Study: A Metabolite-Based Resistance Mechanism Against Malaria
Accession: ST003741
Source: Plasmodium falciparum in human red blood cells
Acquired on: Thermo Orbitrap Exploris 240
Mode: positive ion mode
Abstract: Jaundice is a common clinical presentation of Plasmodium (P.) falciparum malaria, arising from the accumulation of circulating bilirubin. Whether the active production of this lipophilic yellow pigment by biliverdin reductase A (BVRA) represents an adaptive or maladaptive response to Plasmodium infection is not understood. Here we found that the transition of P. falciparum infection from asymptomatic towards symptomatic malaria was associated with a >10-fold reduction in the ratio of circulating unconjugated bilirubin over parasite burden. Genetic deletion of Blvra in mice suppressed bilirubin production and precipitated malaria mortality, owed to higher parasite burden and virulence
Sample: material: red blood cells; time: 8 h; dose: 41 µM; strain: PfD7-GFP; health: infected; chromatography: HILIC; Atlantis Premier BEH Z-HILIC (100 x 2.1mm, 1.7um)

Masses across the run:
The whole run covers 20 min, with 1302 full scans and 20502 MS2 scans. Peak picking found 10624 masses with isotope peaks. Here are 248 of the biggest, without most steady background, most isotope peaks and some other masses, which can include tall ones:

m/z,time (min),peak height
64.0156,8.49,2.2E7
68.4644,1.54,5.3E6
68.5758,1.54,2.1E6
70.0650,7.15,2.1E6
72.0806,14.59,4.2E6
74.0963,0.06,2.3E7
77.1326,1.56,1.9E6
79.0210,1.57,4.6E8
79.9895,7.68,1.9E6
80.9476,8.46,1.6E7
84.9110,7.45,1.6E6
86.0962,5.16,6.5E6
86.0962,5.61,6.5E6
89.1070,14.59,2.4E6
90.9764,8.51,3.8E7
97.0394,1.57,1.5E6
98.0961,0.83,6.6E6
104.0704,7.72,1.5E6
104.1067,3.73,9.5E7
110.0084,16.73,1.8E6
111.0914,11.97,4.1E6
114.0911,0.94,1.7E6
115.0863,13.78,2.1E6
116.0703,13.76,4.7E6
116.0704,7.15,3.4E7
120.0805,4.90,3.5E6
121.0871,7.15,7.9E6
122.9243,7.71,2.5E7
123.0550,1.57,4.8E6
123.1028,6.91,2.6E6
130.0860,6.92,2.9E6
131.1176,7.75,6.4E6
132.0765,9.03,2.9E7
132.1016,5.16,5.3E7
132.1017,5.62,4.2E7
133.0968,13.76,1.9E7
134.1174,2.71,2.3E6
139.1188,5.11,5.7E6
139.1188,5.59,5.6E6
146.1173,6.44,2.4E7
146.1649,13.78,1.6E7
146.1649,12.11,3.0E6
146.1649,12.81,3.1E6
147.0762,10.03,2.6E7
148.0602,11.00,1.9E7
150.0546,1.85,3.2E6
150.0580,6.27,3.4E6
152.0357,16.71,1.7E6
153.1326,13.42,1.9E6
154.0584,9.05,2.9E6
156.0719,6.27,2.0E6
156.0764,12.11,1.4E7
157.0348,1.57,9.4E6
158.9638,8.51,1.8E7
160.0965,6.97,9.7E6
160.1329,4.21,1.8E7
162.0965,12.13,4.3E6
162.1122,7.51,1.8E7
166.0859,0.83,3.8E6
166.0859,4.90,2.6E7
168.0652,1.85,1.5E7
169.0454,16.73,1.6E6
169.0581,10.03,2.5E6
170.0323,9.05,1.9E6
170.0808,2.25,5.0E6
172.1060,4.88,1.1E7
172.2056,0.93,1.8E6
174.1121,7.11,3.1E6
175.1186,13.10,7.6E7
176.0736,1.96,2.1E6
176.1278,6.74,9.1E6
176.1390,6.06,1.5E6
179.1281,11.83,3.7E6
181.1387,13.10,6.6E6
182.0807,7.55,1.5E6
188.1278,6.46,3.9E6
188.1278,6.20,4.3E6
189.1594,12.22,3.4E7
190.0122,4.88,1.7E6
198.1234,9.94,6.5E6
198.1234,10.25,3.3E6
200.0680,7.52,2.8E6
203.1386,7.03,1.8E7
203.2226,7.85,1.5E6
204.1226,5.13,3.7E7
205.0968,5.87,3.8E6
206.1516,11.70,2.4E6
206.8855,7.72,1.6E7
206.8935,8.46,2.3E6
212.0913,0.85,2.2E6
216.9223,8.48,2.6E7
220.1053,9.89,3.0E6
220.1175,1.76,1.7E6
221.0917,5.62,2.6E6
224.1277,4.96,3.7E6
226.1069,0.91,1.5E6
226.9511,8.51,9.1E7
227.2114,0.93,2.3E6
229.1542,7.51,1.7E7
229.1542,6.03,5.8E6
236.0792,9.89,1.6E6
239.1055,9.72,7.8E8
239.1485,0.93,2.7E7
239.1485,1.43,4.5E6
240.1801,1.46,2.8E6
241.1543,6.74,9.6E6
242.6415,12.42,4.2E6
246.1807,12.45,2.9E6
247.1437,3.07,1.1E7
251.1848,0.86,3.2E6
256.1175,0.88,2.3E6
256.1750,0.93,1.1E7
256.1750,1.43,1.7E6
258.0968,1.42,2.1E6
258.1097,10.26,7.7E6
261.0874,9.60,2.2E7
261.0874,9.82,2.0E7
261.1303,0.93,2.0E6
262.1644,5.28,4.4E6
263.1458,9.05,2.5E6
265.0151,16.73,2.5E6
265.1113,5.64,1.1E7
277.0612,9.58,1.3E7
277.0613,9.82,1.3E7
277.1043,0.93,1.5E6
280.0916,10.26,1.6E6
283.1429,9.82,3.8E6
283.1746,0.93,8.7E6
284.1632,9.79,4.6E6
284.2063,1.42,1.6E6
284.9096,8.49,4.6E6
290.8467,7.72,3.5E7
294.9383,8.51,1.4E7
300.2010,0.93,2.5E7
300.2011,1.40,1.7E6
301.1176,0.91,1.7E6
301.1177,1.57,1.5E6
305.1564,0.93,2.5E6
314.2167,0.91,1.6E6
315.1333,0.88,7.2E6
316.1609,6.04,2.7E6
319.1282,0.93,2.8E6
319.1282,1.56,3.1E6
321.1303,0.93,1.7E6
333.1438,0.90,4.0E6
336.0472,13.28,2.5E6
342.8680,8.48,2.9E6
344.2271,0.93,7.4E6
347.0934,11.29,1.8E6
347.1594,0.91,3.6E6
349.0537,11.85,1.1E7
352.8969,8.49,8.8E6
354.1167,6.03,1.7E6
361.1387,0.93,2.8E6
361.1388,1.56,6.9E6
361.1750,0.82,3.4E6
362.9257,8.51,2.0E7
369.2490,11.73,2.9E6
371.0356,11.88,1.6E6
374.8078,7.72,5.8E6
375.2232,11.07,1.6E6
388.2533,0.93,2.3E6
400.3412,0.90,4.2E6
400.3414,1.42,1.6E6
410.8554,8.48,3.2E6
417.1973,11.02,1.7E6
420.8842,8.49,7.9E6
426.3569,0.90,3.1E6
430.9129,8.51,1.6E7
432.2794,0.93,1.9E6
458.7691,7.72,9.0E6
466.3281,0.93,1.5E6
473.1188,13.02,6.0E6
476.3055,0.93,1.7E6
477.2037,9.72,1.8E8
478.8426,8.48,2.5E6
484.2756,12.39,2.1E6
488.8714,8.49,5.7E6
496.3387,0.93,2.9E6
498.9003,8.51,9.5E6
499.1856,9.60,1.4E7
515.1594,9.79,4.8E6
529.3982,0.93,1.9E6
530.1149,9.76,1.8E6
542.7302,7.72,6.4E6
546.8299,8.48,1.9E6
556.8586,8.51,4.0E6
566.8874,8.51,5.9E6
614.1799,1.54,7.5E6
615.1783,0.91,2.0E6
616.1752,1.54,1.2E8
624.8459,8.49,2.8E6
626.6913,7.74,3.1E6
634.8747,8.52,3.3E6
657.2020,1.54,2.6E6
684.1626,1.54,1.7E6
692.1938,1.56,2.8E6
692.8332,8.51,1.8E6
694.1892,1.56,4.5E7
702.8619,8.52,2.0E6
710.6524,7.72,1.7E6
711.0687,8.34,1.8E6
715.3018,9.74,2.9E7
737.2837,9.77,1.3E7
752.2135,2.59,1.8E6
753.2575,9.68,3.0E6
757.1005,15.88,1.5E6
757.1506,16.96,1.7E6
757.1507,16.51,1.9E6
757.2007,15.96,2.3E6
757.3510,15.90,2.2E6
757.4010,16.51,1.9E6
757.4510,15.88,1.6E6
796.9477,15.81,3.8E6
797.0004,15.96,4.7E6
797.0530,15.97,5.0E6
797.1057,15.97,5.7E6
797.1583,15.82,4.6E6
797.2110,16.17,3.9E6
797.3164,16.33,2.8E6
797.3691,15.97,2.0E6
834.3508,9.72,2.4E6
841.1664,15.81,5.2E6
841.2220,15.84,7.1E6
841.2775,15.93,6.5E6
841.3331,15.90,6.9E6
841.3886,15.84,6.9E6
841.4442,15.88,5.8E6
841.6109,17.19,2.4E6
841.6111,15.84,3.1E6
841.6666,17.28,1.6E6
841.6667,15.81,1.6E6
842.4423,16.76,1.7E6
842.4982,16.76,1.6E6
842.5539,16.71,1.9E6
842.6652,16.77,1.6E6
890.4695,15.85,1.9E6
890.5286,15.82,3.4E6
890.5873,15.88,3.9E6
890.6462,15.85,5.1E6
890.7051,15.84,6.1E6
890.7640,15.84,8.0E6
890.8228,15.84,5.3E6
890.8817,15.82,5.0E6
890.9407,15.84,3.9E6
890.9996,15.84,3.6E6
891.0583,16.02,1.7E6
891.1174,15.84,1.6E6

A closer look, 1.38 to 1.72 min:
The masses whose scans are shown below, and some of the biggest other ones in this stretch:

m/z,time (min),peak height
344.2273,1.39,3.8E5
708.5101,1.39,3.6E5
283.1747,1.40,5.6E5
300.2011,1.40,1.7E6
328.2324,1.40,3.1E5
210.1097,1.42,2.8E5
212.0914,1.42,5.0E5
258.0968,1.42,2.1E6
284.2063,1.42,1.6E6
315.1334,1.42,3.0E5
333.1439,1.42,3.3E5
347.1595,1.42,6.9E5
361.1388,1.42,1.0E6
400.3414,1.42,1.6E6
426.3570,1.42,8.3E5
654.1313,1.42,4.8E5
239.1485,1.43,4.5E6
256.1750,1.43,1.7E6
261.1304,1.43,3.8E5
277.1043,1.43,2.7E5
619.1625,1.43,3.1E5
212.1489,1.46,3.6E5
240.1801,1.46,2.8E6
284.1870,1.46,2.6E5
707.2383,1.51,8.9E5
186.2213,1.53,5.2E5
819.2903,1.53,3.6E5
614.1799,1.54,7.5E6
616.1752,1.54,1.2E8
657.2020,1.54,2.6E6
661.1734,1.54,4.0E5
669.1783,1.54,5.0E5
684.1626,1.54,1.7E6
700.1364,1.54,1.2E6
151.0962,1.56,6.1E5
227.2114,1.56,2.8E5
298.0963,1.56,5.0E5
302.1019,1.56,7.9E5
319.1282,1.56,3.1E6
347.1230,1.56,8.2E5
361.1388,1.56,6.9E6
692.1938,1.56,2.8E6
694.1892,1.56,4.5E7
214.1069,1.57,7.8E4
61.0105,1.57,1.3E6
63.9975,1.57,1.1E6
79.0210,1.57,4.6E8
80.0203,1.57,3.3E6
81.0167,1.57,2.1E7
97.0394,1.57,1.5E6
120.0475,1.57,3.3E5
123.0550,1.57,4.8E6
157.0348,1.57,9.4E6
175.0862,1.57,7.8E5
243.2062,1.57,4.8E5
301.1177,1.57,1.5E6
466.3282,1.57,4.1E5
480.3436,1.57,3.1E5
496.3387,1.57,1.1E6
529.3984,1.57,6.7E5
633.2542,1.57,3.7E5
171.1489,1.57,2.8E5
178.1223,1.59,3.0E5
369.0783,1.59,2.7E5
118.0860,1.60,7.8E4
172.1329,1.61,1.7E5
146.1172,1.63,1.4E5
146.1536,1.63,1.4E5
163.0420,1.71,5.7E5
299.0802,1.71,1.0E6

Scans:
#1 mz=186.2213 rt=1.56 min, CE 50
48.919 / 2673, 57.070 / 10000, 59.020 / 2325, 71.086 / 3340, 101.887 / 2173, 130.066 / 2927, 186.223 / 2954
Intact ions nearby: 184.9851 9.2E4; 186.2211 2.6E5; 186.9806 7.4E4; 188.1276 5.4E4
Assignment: Composition C12H28N+; not identified further.
Assigned peaks: m/z 186.223 C12H28N+ (precursor); m/z 71.086 C5H11+; m/z 57.070 C4H9+

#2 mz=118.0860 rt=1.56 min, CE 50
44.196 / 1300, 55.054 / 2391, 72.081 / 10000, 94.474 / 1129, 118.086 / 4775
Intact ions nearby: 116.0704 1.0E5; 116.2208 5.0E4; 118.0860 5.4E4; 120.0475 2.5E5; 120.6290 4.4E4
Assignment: Composition C5H12NO2+; not identified further.
Assigned peaks: m/z 118.086 C5H12NO2+ (precursor); m/z 72.081 C4H10N+ (loss of CH2O2); m/z 55.054 C4H7+ (loss of CH5NO2)

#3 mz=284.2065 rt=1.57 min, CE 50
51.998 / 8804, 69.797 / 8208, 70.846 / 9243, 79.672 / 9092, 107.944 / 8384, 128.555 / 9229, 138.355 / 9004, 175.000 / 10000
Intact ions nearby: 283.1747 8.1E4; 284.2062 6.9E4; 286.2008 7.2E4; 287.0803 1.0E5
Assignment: Tentative composition C12H30NO6+. A better scan would help confirm this. Much of the strong signal is not assigned to this ion.

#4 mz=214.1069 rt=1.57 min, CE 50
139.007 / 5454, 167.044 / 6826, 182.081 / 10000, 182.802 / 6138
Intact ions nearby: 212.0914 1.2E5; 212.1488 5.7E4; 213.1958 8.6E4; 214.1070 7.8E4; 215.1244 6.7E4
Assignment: Composition C10H16NO4+; not identified further. Much of the strong signal is not assigned to this ion.

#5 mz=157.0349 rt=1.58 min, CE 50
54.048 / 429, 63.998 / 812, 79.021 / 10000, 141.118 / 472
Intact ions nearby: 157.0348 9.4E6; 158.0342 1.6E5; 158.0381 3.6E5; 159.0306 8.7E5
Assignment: Composition C4H13O2S2+; not identified further. A better scan would help confirm this.
Assigned peaks: m/z 79.021 C2H7OS+ (loss of C2H6OS)

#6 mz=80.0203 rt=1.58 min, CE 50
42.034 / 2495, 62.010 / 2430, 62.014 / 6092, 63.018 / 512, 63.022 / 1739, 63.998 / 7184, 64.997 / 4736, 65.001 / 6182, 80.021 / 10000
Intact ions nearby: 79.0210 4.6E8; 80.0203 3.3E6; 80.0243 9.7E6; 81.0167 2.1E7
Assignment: Neutral losses: H2O to 62.010. No confident formula. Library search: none. The spectrum may be mixed.

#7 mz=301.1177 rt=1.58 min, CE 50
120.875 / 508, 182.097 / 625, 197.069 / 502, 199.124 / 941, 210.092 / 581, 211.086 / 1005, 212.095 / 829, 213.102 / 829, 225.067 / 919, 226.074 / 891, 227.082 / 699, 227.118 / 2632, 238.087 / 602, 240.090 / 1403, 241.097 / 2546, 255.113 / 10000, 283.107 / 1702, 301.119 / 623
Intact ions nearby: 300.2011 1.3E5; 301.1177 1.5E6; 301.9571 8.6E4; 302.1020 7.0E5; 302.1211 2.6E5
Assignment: Composition C16H17N2O4+; not identified further.
Assigned peaks: m/z 301.119 C16H17N2O4+ (precursor); m/z 283.107 C16H15N2O3+ (loss of H2O); m/z 255.113 C15H15N2O2+ (loss of CH2O2); m/z 241.097 C14H13N2O2+ (loss of C2H4O2); m/z 240.090 C14H12N2O2+•; m/z 238.087 C15H12NO2+ (loss of CH5NO2); m/z 227.118 C14H15N2O+ (loss of C2H2O3); m/z 227.082 C13H11N2O2+ (loss of C3H6O2); m/z 213.102 C13H13N2O+ (loss of C3H4O3); m/z 211.086 C13H11N2O+ (loss of C3H6O3); m/z 199.124 C13H15N2+; m/z 182.097 C13H12N+

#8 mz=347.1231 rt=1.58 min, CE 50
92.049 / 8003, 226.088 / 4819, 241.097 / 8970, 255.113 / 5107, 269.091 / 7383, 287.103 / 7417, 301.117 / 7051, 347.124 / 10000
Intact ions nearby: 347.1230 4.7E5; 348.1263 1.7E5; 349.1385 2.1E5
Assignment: C17H19N2O6+; most likely C17H18N2O6 as [M+H]+. No structure assigned.
Assigned peaks: m/z 347.124 C17H19N2O6+ (precursor); m/z 287.103 C15H15N2O4+ (loss of C2H4O2); m/z 269.091 C15H13N2O3+ (loss of C2H6O3); m/z 255.113 C15H15N2O2+ (loss of C2H4O4); m/z 241.097 C14H13N2O2+; m/z 92.049 C6H6N+

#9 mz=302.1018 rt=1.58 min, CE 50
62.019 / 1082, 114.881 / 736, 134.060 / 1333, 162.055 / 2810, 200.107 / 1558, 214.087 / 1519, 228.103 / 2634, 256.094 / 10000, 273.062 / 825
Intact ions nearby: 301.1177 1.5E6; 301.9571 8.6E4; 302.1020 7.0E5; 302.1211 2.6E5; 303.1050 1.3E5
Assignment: Composition C16H16NO5+; not identified further. This ion alone may not settle the call.

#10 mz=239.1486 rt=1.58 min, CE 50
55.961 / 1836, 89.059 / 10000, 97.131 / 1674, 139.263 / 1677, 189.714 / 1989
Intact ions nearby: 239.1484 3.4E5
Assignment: [M+H]+ of C10H22O6; best candidate, uncertain: pentaethylene glycol, OCCOCCOCCOCCOCCO.
Candidates for C10H22O6 [M+H]+, with the chance of each: pentaethylene glycol, OCCOCCOCCOCCOCCO 52%; something else 48%
Assigned peaks: m/z 89.059 C4H9O2+

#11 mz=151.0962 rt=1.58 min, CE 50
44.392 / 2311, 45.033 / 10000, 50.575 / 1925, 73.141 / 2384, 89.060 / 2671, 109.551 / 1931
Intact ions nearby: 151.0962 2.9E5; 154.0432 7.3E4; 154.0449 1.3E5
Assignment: [M+H]+ of C6H14O4; best candidate, uncertain: Triethylene glycol, OCCOCCOCCO.
Candidates for C6H14O4 [M+H]+, with the chance of each: Triethylene glycol, OCCOCCOCCO 55%; something else 45%
Assigned peaks: m/z 89.060 C4H9O2+ (loss of C2H6O2); m/z 45.033 C2H5O+

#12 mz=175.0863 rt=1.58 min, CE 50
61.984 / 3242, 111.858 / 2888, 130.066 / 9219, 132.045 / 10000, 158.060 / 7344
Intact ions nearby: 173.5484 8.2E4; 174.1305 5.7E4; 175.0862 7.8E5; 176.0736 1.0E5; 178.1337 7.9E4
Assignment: C10H11N2O+; most likely C10H10N2O as [M+H]+. No structure assigned.
Candidates for C10H10N2O [M+H]+, with the chance of each: indole-3-acetamide, NC(=O)Cc1c[nH]c2ccccc12 34%; something else 66%
Assigned peaks: m/z 158.060 C10H8NO+ (loss of NH3); m/z 132.045 C8H6NO+ (loss of C2H5N); m/z 130.066 C9H8N+ (loss of CH3NO)

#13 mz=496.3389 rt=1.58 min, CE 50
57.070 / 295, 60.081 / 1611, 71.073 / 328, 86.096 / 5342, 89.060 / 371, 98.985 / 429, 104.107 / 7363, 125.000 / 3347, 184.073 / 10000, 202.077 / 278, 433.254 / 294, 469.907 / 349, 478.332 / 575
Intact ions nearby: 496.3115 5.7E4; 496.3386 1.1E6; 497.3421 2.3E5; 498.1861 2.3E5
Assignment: lysophosphatidylcholine; LPC 16:0; C24H50NO7P; [M+H]+.
Assigned peaks: m/z 184.073 C5H15NO4P+; m/z 125.000 C2H6O4P+; m/z 104.107 C5H14NO+; m/z 98.985 H4O4P+; m/z 86.096 C5H12N+; m/z 60.081 C3H10N+

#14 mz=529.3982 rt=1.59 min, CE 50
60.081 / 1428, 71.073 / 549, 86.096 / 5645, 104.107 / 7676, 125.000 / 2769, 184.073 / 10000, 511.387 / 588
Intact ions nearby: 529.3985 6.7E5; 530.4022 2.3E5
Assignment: By mass alone: 104.107 C5H14NO+, 86.096 C5H12N+, 60.081 C3H10N+. Possible markers: 104.107 (choline). No confident formula. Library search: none.

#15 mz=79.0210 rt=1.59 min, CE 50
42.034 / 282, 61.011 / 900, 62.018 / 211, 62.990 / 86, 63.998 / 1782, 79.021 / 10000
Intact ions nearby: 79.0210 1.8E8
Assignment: [M+H]+ of C2H6OS, probably Dimethyl sulfoxide, C[S+](C)[O-].
Candidates for C2H6OS [M+H]+, with the chance of each: Dimethyl sulfoxide, C[S+](C)[O-] 89%; something else 11%
Assigned peaks: m/z 79.021 C2H7OS+ (precursor); m/z 62.990 CH3OS+ (loss of CH4); m/z 61.011 C2H5S+ (loss of H2O)

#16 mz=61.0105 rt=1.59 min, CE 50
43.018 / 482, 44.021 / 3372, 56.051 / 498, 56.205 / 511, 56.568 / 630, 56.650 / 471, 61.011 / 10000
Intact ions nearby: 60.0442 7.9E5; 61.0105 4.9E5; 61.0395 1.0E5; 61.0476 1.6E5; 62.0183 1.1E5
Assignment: Comes out with scan 15, which has this ion among its fragments, so it may be a piece broken off in the ion source. From this scan alone: Composition C2H5S+; not identified further. This ion alone may not settle the call.

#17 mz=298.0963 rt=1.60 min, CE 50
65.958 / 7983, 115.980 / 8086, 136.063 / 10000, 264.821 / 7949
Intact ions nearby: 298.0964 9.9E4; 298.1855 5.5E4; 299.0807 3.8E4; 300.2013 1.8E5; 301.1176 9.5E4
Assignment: Tentative composition C11H16N5O3S+.
Candidates for C11H15N5O3S [M+H]+, with the chance of each: 5'-methylthioadenosine, CSCC1OC(n2cnc3c(N)ncnc32)C(O)C1O 14%; something else 86%
Assigned peaks: m/z 136.063 C7H8N2O+•; m/z 115.980 C3H2NO2S+

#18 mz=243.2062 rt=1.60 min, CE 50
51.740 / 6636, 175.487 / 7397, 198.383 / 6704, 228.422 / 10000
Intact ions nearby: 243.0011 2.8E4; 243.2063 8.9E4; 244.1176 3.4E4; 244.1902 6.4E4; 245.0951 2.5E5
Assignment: Tentative composition C13H27N2O2+. This ion alone may not settle the call. Much of the strong signal is not assigned to this ion.

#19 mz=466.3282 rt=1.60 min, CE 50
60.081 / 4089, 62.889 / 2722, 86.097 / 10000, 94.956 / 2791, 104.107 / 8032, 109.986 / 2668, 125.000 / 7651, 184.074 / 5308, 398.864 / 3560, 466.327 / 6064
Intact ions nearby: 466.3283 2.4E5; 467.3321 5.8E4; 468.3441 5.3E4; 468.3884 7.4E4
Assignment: Lipid LPC O-15:1 (C23H48NO6P, [M+H]+); chains and positions are not fixed.
Assigned peaks: m/z 466.327 C23H49NO6P+ (precursor); m/z 184.074 C5H15NO4P+; m/z 125.000 C2H6O4P+; m/z 104.107 C5H14NO+; m/z 86.097 C5H12N+; m/z 60.081 C3H10N+

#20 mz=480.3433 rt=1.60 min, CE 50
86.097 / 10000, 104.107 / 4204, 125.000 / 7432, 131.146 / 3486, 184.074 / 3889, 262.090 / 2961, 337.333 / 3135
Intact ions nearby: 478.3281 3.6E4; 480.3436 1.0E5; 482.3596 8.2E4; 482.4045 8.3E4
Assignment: C24H51NO6P+; most likely C24H50NO6P as [M+H]+. No structure assigned.
Assigned peaks: m/z 184.074 C5H15NO4P+; m/z 125.000 C2H6O4P+; m/z 104.107 C5H14NO+; m/z 86.097 C5H12N+

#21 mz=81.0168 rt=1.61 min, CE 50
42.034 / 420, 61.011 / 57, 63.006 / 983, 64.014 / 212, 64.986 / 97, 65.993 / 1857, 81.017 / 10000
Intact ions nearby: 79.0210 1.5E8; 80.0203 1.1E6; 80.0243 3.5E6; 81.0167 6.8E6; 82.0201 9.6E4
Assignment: Neutral losses: H2O to 63.006. By mass alone: 42.034 C2H4N+. No confident formula. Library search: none.

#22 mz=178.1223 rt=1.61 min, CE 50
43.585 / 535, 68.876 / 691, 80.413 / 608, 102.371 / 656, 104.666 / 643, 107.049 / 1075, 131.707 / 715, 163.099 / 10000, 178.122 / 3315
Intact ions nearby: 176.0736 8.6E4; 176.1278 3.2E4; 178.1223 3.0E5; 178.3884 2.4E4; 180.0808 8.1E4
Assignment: Composition C11H16NO+; not identified further.
Assigned peaks: m/z 178.122 C11H16NO+ (precursor); m/z 163.099 C10H13NO+•; m/z 107.049 C7H7O+ (loss of C4H9N)

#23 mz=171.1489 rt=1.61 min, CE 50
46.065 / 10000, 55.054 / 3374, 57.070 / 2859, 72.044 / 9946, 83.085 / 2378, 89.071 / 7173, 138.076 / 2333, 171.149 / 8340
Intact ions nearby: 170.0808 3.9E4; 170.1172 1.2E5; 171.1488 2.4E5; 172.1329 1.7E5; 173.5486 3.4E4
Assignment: C9H18N2O, seen as [M+H]+; assigned to 3-Cyclohexyl-1,1-dimethylurea, CN(C)C(=O)NC1CCCCC1.
Candidates for C9H18N2O [M+H]+, with the chance of each: 3-Cyclohexyl-1,1-dimethylurea, CN(C)C(=O)NC1CCCCC1 91%; something else 9%
Assigned peaks: m/z 171.149 C9H19N2O+ (precursor); m/z 89.071 C3H9N2O+ (loss of C6H10); m/z 83.085 C6H11+ (loss of C3H8N2O); m/z 72.044 C3H6NO+ (loss of C6H13N); m/z 57.070 C4H9+; m/z 55.054 C4H7+; m/z 46.065 C2H8N+

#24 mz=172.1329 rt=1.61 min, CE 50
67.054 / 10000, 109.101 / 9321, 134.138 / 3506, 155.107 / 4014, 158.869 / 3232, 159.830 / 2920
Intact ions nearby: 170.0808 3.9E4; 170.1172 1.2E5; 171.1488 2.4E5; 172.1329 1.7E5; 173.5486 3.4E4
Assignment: Composition C9H18NO2+; not identified further.
Assigned peaks: m/z 155.107 C9H15O2+ (loss of NH3); m/z 109.101 C8H13+ (loss of CH5NO2); m/z 67.054 C5H7+

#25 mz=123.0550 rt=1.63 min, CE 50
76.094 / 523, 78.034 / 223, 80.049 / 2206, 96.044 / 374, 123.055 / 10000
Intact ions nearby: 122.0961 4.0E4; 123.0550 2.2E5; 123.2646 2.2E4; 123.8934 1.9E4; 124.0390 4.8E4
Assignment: C6H7N2O+; most likely C6H6N2O as [M+H]+. No structure assigned.
Candidates for C6H6N2O [M+H]+, with the chance of each: Nicotinamide, NC(=O)c1cccnc1 48%; Isonicotinamide, NC(=O)c1ccncc1 15%; something else 37%
Assigned peaks: m/z 123.055 C6H7N2O+ (precursor); m/z 96.044 C5H6NO+ (loss of HCN); m/z 80.049 C5H6N+ (loss of HNCO); m/z 78.034 C5H4N+ (loss of CH3NO)

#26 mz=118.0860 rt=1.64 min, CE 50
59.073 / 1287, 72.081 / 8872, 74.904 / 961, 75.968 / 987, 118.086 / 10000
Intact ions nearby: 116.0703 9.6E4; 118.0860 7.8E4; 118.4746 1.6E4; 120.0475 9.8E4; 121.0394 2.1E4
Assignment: Composition C5H12NO2+; not identified further.
Assigned peaks: m/z 118.086 C5H12NO2+ (precursor); m/z 72.081 C4H10N+ (loss of CH2O2)

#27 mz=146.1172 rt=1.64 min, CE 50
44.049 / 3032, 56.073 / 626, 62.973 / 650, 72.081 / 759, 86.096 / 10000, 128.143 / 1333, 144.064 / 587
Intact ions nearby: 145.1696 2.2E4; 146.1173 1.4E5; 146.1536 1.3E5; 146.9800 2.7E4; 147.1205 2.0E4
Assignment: Composition C7H16NO2+; not identified further.
Assigned peaks: m/z 86.096 C5H12N+ (loss of C2H4O2); m/z 72.081 C4H10N+ (loss of C3H6O2); m/z 44.049 C2H6N+

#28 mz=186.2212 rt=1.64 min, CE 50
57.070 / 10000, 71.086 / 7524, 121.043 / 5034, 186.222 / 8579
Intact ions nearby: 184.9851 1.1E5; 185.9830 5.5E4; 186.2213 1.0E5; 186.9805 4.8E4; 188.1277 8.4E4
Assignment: Composition C12H28N+; not identified further.
Assigned peaks: m/z 186.222 C12H28N+ (precursor); m/z 71.086 C5H11+; m/z 57.070 C4H9+

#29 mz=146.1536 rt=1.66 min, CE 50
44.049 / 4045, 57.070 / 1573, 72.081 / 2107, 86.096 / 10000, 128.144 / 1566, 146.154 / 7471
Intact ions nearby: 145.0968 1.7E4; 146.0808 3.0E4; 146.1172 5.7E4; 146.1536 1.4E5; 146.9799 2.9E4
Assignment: C8H20NO+; most likely C8H19NO as [M+H]+. No structure assigned. Class: Organonitrogen compounds.
Candidates for C8H19NO [M+H]+, with the chance of each: N,N-dibutylhydroxylamine, CCCCN(O)CCCC 7%; 4-(butylamino)butan-2-ol, CCCCNCCC(C)O 6%; something else 87%
Assigned peaks: m/z 146.154 C8H20NO+ (precursor); m/z 128.144 C8H18N+ (loss of H2O); m/z 86.096 C5H12N+ (loss of C3H8O); m/z 72.081 C4H10N+ (loss of C4H10O); m/z 57.070 C4H9+ (loss of C4H11NO); m/z 44.049 C2H6N+

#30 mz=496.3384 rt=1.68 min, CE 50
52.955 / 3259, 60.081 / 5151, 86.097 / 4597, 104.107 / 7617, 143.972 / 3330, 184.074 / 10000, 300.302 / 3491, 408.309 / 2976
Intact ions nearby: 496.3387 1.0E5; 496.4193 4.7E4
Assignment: Level 3: LPC 16:0 | C24H50NO7P | [M+H]+.
Assigned peaks: m/z 184.074 C5H15NO4P+; m/z 104.107 C5H14NO+; m/z 86.097 C5H12N+; m/z 60.081 C3H10N+

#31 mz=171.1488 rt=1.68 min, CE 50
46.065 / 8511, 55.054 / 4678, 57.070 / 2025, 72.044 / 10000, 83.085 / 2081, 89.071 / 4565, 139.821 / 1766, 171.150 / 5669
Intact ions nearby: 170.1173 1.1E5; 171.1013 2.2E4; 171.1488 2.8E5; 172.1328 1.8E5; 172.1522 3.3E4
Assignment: C9H18N2O, seen as [M+H]+; assigned to 3-Cyclohexyl-1,1-dimethylurea, CN(C)C(=O)NC1CCCCC1. Class: Organic carbonic acids and derivatives.
Candidates for C9H18N2O [M+H]+, with the chance of each: 3-Cyclohexyl-1,1-dimethylurea, CN(C)C(=O)NC1CCCCC1 92%; something else 8%
Assigned peaks: m/z 171.150 C9H19N2O+ (precursor); m/z 89.071 C3H9N2O+ (loss of C6H10); m/z 83.085 C6H11+ (loss of C3H8N2O); m/z 72.044 C3H6NO+ (loss of C6H13N); m/z 57.070 C4H9+; m/z 55.054 C4H7+; m/z 46.065 C2H8N+

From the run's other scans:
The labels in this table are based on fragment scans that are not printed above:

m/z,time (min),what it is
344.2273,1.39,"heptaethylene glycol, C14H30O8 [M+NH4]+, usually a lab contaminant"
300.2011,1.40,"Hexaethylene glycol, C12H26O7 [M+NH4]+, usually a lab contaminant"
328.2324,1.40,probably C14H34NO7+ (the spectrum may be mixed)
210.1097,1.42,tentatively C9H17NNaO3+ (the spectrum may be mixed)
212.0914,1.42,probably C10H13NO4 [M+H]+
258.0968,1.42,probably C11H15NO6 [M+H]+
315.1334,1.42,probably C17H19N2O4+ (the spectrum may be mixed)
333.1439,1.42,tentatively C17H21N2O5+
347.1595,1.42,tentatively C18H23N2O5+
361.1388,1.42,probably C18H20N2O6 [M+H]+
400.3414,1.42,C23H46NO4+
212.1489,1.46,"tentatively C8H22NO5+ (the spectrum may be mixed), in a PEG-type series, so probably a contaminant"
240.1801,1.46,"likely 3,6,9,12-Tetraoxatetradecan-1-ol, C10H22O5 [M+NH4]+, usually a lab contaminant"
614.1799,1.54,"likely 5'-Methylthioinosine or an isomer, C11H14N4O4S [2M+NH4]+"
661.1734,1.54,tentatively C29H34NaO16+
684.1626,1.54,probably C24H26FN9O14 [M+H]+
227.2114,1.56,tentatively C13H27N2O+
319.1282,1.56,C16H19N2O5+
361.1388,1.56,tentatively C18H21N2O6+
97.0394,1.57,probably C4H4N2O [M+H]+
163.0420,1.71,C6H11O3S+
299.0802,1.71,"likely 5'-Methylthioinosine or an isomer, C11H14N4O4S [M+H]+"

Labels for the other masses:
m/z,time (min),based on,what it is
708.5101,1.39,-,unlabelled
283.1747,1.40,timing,"probably [M+H]+ of the molecule that gives 300.2011 (Hexaethylene glycol), usually a lab contaminant"
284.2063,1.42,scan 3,tentatively C12H30NO6+ (the spectrum may be mixed)
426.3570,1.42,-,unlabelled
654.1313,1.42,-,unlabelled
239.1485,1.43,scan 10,"tentatively pentaethylene glycol, C10H22O6 [M+H]+, usually a lab contaminant"
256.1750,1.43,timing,"probably [M+NH4]+ of the molecule that gives 239.1485 (tentatively pentaethylene glycol), usually a lab contaminant"
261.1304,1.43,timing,"probably [M+Na]+ of the molecule that gives 239.1485 (tentatively pentaethylene glycol), usually a lab contaminant"
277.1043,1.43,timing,"probably [M+K]+ of the molecule that gives 239.1485 (tentatively pentaethylene glycol), usually a lab contaminant"
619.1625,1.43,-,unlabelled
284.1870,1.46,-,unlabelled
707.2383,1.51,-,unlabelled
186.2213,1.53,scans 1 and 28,C12H28N+
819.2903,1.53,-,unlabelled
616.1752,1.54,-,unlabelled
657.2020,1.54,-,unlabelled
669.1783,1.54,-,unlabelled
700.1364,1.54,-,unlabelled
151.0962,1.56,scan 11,"tentatively Triethylene glycol, C6H14O4 [M+H]+, usually a lab contaminant"
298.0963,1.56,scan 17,tentatively C11H16N5O3S+
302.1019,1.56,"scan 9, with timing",probably [M+H-NH3]+ of the molecule that gives 319.1282 (C16H18N2O5)
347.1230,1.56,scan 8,probably C17H18N2O6 [M+H]+
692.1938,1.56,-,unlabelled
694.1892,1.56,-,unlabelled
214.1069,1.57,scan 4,probably C10H16NO4+ (the spectrum may be mixed)
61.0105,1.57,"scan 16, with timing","C2H5S+, probably an in-source fragment of the molecule that gives 79.0210 (likely Dimethyl sulfoxide), usually a lab contaminant"
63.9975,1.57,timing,"probably an in-source fragment of the molecule that gives 79.0210 (likely Dimethyl sulfoxide), usually a lab contaminant"
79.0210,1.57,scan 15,"likely Dimethyl sulfoxide, C2H6OS [M+H]+, usually a lab contaminant"
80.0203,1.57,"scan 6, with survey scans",probably an isotope peak of 79.0210
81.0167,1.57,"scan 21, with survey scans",probably an isotope peak of 79.0210
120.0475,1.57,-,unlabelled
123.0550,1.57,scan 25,probably C6H6N2O [M+H]+
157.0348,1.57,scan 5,probably C4H13O2S2+
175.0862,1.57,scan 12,probably C10H10N2O [M+H]+
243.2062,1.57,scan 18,tentatively C13H27N2O2+ (the spectrum may be mixed)
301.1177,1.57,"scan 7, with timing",probably [M+H-H2O]+ of the molecule that gives 319.1282 (C16H18N2O5)
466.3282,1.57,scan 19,"LPC O-15:1, C23H48NO6P [M+H]+"
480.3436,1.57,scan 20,probably C24H50NO6P [M+H]+
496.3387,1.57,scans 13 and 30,"LPC 16:0, C24H50NO7P [M+H]+"
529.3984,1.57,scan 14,unlabelled
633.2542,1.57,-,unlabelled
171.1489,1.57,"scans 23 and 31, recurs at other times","3-Cyclohexyl-1,1-dimethylurea, C9H18N2O [M+H]+ (perhaps background, or a peak's tail)"
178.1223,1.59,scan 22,C11H16NO+
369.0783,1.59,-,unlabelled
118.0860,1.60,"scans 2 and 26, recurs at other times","C5H12NO2+ (perhaps background, or a peak's tail)"
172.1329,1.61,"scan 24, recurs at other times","C9H18NO2+ (perhaps background, or a peak's tail)"
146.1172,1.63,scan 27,C7H16NO2+
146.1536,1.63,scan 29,probably C8H19NO [M+H]+

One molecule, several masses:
- At 1.40 min, 2 masses probably come from one molecule, Hexaethylene glycol (C12H26O7), usually a lab contaminant: 300.2011 [M+NH4]+ and 283.1747 [M+H]+.
- At 1.43 min, 4 masses probably come from one molecule, tentatively pentaethylene glycol (C10H22O6), usually a lab contaminant: 239.1485 [M+H]+, 261.1304 [M+Na]+, 256.1750 [M+NH4]+ and 277.1043 [M+K]+.
- At 1.56 min, 3 masses probably come from one molecule, C16H18N2O5: 319.1282 [M+H]+, 301.1177 [M+H-H2O]+ and 302.1019 [M+H-NH3]+.
- At 1.57 min, 3 masses probably come from one molecule, likely Dimethyl sulfoxide (C2H6OS), usually a lab contaminant: 79.0210 [M+H]+, 61.0105 fragment and 63.9975 fragment.